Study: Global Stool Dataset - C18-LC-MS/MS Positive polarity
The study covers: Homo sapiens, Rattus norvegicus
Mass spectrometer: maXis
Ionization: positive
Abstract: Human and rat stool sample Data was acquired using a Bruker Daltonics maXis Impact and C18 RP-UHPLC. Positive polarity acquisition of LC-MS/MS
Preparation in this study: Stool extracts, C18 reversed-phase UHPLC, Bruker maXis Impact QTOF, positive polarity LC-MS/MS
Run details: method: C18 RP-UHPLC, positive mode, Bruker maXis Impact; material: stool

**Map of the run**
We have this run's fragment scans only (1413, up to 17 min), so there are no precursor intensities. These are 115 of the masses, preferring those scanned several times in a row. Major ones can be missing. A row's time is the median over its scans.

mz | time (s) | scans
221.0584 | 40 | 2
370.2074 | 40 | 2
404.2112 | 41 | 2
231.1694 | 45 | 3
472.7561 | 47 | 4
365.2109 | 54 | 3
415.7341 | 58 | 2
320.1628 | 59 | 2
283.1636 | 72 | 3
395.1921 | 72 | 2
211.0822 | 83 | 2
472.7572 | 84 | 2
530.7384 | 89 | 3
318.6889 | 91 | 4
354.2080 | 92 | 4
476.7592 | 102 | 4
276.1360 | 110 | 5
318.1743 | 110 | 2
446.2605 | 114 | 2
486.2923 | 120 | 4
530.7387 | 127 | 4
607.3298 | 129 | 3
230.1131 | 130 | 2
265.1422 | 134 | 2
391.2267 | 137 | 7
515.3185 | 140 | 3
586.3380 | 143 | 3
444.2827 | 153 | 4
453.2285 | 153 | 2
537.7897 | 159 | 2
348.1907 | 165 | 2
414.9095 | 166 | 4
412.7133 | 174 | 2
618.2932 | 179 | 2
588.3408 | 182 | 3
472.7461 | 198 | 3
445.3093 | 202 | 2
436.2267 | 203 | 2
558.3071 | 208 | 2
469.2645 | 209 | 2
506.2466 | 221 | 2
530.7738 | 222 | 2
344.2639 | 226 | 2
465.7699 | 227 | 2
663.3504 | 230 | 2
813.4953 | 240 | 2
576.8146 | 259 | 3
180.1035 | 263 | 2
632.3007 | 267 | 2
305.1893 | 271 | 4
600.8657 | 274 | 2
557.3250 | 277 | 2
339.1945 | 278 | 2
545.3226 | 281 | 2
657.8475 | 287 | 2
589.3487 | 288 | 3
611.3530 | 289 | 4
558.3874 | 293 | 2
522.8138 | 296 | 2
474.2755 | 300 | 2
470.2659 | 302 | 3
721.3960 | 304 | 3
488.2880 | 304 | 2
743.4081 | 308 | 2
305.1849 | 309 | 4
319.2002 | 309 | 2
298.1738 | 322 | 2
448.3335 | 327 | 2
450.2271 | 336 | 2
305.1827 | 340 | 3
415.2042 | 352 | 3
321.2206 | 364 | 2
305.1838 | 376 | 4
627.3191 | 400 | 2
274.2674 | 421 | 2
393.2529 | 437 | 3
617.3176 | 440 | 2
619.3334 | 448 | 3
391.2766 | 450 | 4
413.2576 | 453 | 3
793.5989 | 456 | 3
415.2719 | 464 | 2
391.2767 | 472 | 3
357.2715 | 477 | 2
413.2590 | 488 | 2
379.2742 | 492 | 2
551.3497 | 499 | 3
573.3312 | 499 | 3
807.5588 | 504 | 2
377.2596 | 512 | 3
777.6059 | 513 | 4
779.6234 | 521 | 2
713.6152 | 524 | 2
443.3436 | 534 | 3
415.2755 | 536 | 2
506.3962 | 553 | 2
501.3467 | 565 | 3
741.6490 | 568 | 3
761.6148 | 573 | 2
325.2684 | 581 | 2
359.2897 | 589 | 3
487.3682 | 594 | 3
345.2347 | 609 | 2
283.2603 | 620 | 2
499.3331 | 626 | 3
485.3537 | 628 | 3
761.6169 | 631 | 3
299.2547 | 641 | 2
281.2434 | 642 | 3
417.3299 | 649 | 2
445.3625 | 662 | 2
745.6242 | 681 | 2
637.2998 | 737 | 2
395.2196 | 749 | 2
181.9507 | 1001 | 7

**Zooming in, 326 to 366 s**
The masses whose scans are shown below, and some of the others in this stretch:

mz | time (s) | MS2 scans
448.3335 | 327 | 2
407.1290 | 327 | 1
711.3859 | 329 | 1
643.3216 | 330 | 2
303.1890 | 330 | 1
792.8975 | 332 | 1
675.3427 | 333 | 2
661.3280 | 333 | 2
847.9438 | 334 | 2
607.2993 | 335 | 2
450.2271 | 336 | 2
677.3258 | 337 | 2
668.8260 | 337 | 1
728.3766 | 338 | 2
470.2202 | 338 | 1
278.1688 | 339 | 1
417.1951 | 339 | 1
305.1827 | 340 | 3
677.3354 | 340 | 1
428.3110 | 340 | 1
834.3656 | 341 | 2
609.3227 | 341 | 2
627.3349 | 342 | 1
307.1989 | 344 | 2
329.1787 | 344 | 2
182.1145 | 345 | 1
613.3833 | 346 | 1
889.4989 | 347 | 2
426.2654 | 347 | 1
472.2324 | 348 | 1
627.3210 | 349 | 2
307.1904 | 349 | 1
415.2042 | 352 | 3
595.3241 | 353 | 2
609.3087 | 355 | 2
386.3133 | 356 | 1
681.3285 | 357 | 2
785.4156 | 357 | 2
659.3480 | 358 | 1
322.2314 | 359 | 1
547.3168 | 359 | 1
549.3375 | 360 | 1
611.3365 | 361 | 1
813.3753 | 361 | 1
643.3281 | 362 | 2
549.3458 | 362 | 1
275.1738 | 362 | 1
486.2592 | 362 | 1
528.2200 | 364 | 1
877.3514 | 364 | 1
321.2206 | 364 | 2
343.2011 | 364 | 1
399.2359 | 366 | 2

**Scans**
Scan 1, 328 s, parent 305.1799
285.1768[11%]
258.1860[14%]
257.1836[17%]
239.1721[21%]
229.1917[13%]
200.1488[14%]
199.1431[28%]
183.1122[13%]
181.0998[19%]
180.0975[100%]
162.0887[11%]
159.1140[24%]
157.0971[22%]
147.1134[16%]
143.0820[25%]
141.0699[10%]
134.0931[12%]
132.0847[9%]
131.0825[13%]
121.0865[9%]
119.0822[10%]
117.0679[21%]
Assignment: Fragments with one fitting formula: 141.0699 C11H9+.

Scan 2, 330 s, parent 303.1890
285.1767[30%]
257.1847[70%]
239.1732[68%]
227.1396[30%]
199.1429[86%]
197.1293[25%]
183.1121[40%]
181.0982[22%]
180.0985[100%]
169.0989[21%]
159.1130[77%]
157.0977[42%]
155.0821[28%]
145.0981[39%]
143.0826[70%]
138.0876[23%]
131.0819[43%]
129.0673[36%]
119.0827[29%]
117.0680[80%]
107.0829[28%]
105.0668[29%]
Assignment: Neutral losses: H2O to 285.1767, CH2O2 to 257.1847, CH2O2 + H2O to 239.1732.

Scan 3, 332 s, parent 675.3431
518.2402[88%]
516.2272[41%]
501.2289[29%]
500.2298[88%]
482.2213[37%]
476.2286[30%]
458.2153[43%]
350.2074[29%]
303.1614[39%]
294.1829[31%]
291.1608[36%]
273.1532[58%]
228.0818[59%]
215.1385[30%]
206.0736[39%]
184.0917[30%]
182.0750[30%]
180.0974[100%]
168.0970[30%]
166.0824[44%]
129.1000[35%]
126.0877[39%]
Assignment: Unassigned.

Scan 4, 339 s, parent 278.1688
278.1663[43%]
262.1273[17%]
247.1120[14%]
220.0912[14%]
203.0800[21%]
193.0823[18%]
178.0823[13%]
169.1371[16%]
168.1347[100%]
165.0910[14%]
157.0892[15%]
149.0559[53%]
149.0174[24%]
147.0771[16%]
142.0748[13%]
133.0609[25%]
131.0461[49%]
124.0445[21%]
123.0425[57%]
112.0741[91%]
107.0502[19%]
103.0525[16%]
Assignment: No annotation.

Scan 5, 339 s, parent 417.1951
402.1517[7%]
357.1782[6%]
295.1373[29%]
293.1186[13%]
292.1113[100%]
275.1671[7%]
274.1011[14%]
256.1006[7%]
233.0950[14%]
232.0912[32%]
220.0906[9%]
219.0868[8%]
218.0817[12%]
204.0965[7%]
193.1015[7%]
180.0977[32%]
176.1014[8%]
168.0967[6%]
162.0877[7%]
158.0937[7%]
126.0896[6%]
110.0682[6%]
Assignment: Tentative formulas, best first: C21H29N4O3S+, score 0.09.

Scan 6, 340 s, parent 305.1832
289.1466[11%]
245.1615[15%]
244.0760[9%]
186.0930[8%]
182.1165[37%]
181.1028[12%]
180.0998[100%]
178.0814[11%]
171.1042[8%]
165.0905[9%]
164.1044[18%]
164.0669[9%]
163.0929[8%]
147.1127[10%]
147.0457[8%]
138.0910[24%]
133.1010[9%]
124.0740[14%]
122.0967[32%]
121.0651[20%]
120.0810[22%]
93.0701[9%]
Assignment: Neutral losses: C2H4O2 to 245.1615. Fragments with one fitting formula: 133.1010 C10H13+, 122.0967 C8H12N+, 120.0810 C8H10N+, 93.0701 C7H9+. Commonly read as 120.0810 (phenylalanine immonium), though other structures fit.

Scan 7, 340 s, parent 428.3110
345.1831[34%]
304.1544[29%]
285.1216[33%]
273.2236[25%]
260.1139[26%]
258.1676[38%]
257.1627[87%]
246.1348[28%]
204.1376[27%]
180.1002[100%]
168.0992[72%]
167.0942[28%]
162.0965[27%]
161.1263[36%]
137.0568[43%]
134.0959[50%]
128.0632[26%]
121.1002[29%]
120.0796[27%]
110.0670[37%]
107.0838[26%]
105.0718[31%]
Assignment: Fragments with one fitting formula: 134.0959 C9H12N+.

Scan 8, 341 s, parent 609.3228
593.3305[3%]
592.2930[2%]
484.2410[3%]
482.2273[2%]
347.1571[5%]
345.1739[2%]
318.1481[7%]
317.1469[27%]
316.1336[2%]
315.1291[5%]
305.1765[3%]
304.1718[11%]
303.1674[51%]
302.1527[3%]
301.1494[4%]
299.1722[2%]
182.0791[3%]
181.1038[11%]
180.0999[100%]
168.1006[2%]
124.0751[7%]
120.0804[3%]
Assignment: Likely formula C33H44N4O7 ([M+H]+, ion C33H45N4O7+).
Annotated peaks:
- 315.1291: C12H19N4O6+
- 301.1494: C12H21N4O5+
- 124.0751: C7H10NO+

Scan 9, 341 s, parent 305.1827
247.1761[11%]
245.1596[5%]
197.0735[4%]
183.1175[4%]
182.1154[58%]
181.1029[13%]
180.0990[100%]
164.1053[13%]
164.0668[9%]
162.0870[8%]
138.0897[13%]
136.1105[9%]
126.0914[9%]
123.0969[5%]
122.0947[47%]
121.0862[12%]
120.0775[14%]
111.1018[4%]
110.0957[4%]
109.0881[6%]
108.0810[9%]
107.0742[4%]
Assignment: Fragments with one fitting formula: 121.0862 C5H13O3+, 108.0810 C7H10N+.

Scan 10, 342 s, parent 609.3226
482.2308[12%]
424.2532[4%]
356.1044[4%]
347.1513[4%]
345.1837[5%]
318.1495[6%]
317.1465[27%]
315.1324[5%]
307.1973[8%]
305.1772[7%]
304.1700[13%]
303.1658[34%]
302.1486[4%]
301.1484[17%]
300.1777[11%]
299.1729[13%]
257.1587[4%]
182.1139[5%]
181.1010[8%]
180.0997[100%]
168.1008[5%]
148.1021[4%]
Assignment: Best ion formula, uncertain: C33H45N4O7+. A better scan would help confirm this.
Annotated peaks:
- 345.1837: C24H25O2+
- 315.1324: C17H19N2O4+
- 307.1973: C12H27N4O5+
- 303.1658: C12H23N4O5+
- 302.1486: C16H20N3O3+
- 301.1484: C12H21N4O5+
- 182.1139: C5H16N3O4+
- 168.1008: C9H14NO2+
Candidates for C33H44N4O7 [M+H]+, with the chance of each:
- CCC1=C(C)C(Cc2[nH]c(Cc3[nH]c(CC4NC(=O)C(C)=C4CCO)c(C)c3CCC(=O)O)c(CCC(=O)O)c2C)NC1=O (0.10)
- not listed (0.90)

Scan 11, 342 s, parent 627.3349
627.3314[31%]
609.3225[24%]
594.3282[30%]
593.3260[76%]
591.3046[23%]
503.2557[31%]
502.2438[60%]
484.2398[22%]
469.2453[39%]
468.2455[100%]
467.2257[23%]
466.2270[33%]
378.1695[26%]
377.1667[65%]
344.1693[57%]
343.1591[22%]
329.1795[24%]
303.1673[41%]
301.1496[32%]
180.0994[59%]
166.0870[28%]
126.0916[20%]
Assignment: Likely formula C33H46N4O8 ([M+H]+, ion C33H47N4O8+).
Annotated peaks:
- 627.3314: C33H47N4O8+ precursor
- 609.3225: C33H45N4O7+
- 503.2557: C30H35N2O5+
- 502.2438: C27H36NO8+
- 484.2398: C26H34N3O6+
- 467.2257: C25H31N4O5+
- 344.1693: C16H26NO7+
- 343.1591: C14H23N4O6+
- 329.1795: C14H25N4O5+
- 301.1496: C12H21N4O5+
- 166.0870: C9H12NO2+
- 126.0916: C7H12NO+

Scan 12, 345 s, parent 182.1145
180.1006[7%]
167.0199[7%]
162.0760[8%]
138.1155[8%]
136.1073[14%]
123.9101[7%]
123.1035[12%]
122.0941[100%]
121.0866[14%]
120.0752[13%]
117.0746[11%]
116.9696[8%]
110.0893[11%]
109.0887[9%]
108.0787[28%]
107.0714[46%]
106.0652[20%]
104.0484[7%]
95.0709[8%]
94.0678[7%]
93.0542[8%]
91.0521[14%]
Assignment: Neutral losses: C2H4O2 to 122.0941, C3H9NO2 to 91.0521. Fragments with one fitting formula: 106.0652 C7H8N+, 93.0542 C3H9O3+.

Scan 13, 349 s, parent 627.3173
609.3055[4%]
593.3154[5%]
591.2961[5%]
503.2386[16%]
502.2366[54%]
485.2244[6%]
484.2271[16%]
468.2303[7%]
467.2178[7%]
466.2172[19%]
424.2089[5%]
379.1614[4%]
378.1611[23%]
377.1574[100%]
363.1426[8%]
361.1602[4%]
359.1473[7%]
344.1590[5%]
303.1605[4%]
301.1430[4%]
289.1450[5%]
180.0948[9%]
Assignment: Tentative formulas, best first: C36H43N4O6+, score 0.12.

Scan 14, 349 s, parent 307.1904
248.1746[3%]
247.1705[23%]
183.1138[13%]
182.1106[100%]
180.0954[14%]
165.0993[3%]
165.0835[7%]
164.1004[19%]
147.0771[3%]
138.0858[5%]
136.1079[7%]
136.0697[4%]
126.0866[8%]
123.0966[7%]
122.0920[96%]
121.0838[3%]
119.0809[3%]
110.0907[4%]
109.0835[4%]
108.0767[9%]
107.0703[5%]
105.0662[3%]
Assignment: Best ion formula, uncertain: C18H27O4+. The call may need more than this one scan. Some main peaks are unassigned, so the spectrum may be mixed.

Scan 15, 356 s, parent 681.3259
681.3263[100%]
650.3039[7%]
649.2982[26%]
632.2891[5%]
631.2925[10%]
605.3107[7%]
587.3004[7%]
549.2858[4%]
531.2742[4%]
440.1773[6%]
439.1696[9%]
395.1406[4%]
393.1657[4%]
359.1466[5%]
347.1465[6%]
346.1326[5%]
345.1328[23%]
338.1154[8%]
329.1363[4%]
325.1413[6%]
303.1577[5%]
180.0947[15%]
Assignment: Neutral losses: CH4O to 649.2982, C5H8O4 to 549.2858.

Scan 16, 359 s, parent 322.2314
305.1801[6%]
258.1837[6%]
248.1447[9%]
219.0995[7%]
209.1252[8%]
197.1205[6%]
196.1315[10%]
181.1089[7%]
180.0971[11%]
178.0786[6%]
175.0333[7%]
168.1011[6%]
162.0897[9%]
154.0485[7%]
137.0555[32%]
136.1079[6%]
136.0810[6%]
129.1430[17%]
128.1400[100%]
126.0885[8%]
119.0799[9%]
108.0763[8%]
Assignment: Fragments with one fitting formula: 119.0799 C4H11N2O2+.

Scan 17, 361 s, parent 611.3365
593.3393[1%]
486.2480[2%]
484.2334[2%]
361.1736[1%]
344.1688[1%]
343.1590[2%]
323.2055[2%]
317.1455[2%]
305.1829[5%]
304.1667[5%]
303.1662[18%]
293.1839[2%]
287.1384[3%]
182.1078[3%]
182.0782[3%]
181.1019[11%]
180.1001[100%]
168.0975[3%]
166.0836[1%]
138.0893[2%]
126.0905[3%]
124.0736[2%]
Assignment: Best ion formula, uncertain: C33H47N4O7+. Class: Tetrapyrroles and derivatives.
Annotated peaks:
- 303.1662: C12H23N4O5+

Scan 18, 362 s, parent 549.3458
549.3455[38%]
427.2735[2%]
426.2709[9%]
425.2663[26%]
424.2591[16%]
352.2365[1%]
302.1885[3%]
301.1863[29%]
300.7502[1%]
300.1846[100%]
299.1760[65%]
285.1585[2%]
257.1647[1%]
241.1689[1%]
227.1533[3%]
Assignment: Likely formula C32H44N4O4 ([M+H]+, ion C32H45N4O4+). A better scan would help confirm this.
Annotated peaks:
- 549.3455: C32H45N4O4+ precursor
- 425.2663: C27H37O4+
- 299.1760: C18H23N2O2+

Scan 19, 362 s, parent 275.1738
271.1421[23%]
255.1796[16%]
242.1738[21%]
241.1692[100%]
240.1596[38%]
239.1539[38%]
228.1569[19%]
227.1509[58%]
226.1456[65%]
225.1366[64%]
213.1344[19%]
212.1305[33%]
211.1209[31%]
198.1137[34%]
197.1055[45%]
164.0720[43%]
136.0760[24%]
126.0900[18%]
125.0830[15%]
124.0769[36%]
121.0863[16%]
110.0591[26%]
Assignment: Reads as calcium adduct ion (CaC13H28N2Na+).

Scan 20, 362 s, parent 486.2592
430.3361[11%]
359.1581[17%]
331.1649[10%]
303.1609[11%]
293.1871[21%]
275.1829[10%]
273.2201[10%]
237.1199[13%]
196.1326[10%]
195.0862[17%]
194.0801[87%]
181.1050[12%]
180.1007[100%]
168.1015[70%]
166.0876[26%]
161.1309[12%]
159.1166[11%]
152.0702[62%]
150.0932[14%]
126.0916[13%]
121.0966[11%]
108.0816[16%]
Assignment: Best ion formula, uncertain: C26H36N3O6+. A better scan would help confirm this.
Annotated peaks:
- 359.1581: C19H23N2O5+
- 331.1649: C18H23N2O4+
- 273.2201: C19H29O+
- 196.1326: C11H18NO2+
- 194.0801: C10H12NO3+
- 180.1007: C10H14NO2+
- 168.1015: C9H14NO2+
- 161.1309: C12H17+
- 159.1166: C12H15+
- 152.0702: C8H10NO2+
- 126.0916: C7H12NO+
- 121.0966: C4H13N2O2+
- 108.0816: C7H10N+

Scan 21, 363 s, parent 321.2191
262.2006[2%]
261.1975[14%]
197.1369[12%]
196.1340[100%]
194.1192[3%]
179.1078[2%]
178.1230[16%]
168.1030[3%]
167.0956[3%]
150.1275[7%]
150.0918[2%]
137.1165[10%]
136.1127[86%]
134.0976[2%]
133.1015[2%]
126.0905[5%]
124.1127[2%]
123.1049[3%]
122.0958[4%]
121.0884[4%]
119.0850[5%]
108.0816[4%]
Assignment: Best ion formula, uncertain: C18H29N2O3+.
Annotated peaks:
- 261.1975: C16H25N2O+
- 196.1340: C11H18NO2+
- 178.1230: C11H16NO+
- 150.1275: C10H16N+
- 136.1127: C9H14N+
- 126.0905: C7H12NO+
- 122.0958: C8H12N+
- 119.0850: C9H11+
- 108.0816: C7H10N+

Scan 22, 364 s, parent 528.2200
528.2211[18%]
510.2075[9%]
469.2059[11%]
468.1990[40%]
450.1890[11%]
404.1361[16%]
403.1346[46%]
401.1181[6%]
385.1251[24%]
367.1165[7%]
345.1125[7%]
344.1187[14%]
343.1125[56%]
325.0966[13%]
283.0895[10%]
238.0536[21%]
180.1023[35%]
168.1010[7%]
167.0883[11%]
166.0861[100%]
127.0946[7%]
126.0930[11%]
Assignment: Neutral losses: C2H4O2 to 468.1990. Tentative formulas, best first: C23H34N3O11+, score 0.13.

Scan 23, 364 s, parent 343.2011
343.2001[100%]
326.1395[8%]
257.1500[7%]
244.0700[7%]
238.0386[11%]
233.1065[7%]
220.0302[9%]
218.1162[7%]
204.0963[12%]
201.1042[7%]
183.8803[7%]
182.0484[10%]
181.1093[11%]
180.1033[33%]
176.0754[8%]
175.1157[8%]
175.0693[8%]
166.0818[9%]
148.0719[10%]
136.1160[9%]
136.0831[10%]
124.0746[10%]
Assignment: Best ion formula, uncertain: C20H27N2O3+.

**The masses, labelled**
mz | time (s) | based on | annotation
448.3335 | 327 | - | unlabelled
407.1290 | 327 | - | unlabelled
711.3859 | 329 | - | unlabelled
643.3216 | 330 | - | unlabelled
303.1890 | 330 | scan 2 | unlabelled
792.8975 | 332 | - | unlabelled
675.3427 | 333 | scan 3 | unlabelled
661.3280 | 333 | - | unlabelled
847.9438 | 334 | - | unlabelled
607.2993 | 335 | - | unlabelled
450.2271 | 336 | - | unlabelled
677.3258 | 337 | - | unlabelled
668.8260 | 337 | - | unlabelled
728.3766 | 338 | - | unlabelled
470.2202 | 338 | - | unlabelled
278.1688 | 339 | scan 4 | unlabelled
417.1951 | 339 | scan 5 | unlabelled
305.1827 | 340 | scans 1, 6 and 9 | unlabelled
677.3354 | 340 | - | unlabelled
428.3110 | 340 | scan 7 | unlabelled
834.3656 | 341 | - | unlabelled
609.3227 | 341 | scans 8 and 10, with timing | probably [M+H-H2O]+ of the molecule that gives 627.3349 (C33H46N4O8)
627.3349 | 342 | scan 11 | probably C33H46N4O8 [M+H]+
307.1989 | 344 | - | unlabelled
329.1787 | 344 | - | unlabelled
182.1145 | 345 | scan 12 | unlabelled
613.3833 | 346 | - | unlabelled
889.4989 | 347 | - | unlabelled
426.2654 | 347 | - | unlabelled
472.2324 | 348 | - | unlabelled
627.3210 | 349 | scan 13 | unlabelled
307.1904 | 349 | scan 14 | tentatively C18H27O4+ (the spectrum may be mixed)
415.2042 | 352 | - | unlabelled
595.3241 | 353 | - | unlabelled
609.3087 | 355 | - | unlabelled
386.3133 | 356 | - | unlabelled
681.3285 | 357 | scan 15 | unlabelled
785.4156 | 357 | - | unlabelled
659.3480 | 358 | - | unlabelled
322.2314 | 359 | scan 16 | unlabelled
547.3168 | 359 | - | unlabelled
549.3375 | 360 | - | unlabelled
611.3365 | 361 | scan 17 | tentatively C33H47N4O7+
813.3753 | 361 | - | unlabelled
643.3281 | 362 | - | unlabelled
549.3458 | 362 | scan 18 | probably C32H44N4O4 [M+H]+
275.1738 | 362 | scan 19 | probably a calcium adduct ion
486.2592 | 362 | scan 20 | tentatively C26H36N3O6+
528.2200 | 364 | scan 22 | unlabelled
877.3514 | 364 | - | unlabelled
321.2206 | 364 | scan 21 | tentatively C18H29N2O3+
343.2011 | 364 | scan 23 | tentatively C20H27N2O3+
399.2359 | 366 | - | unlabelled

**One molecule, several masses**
- At 342 s, 2 masses probably come from one molecule, C33H46N4O8: 627.3349 [M+H]+ and 609.3227 [M+H-H2O]+.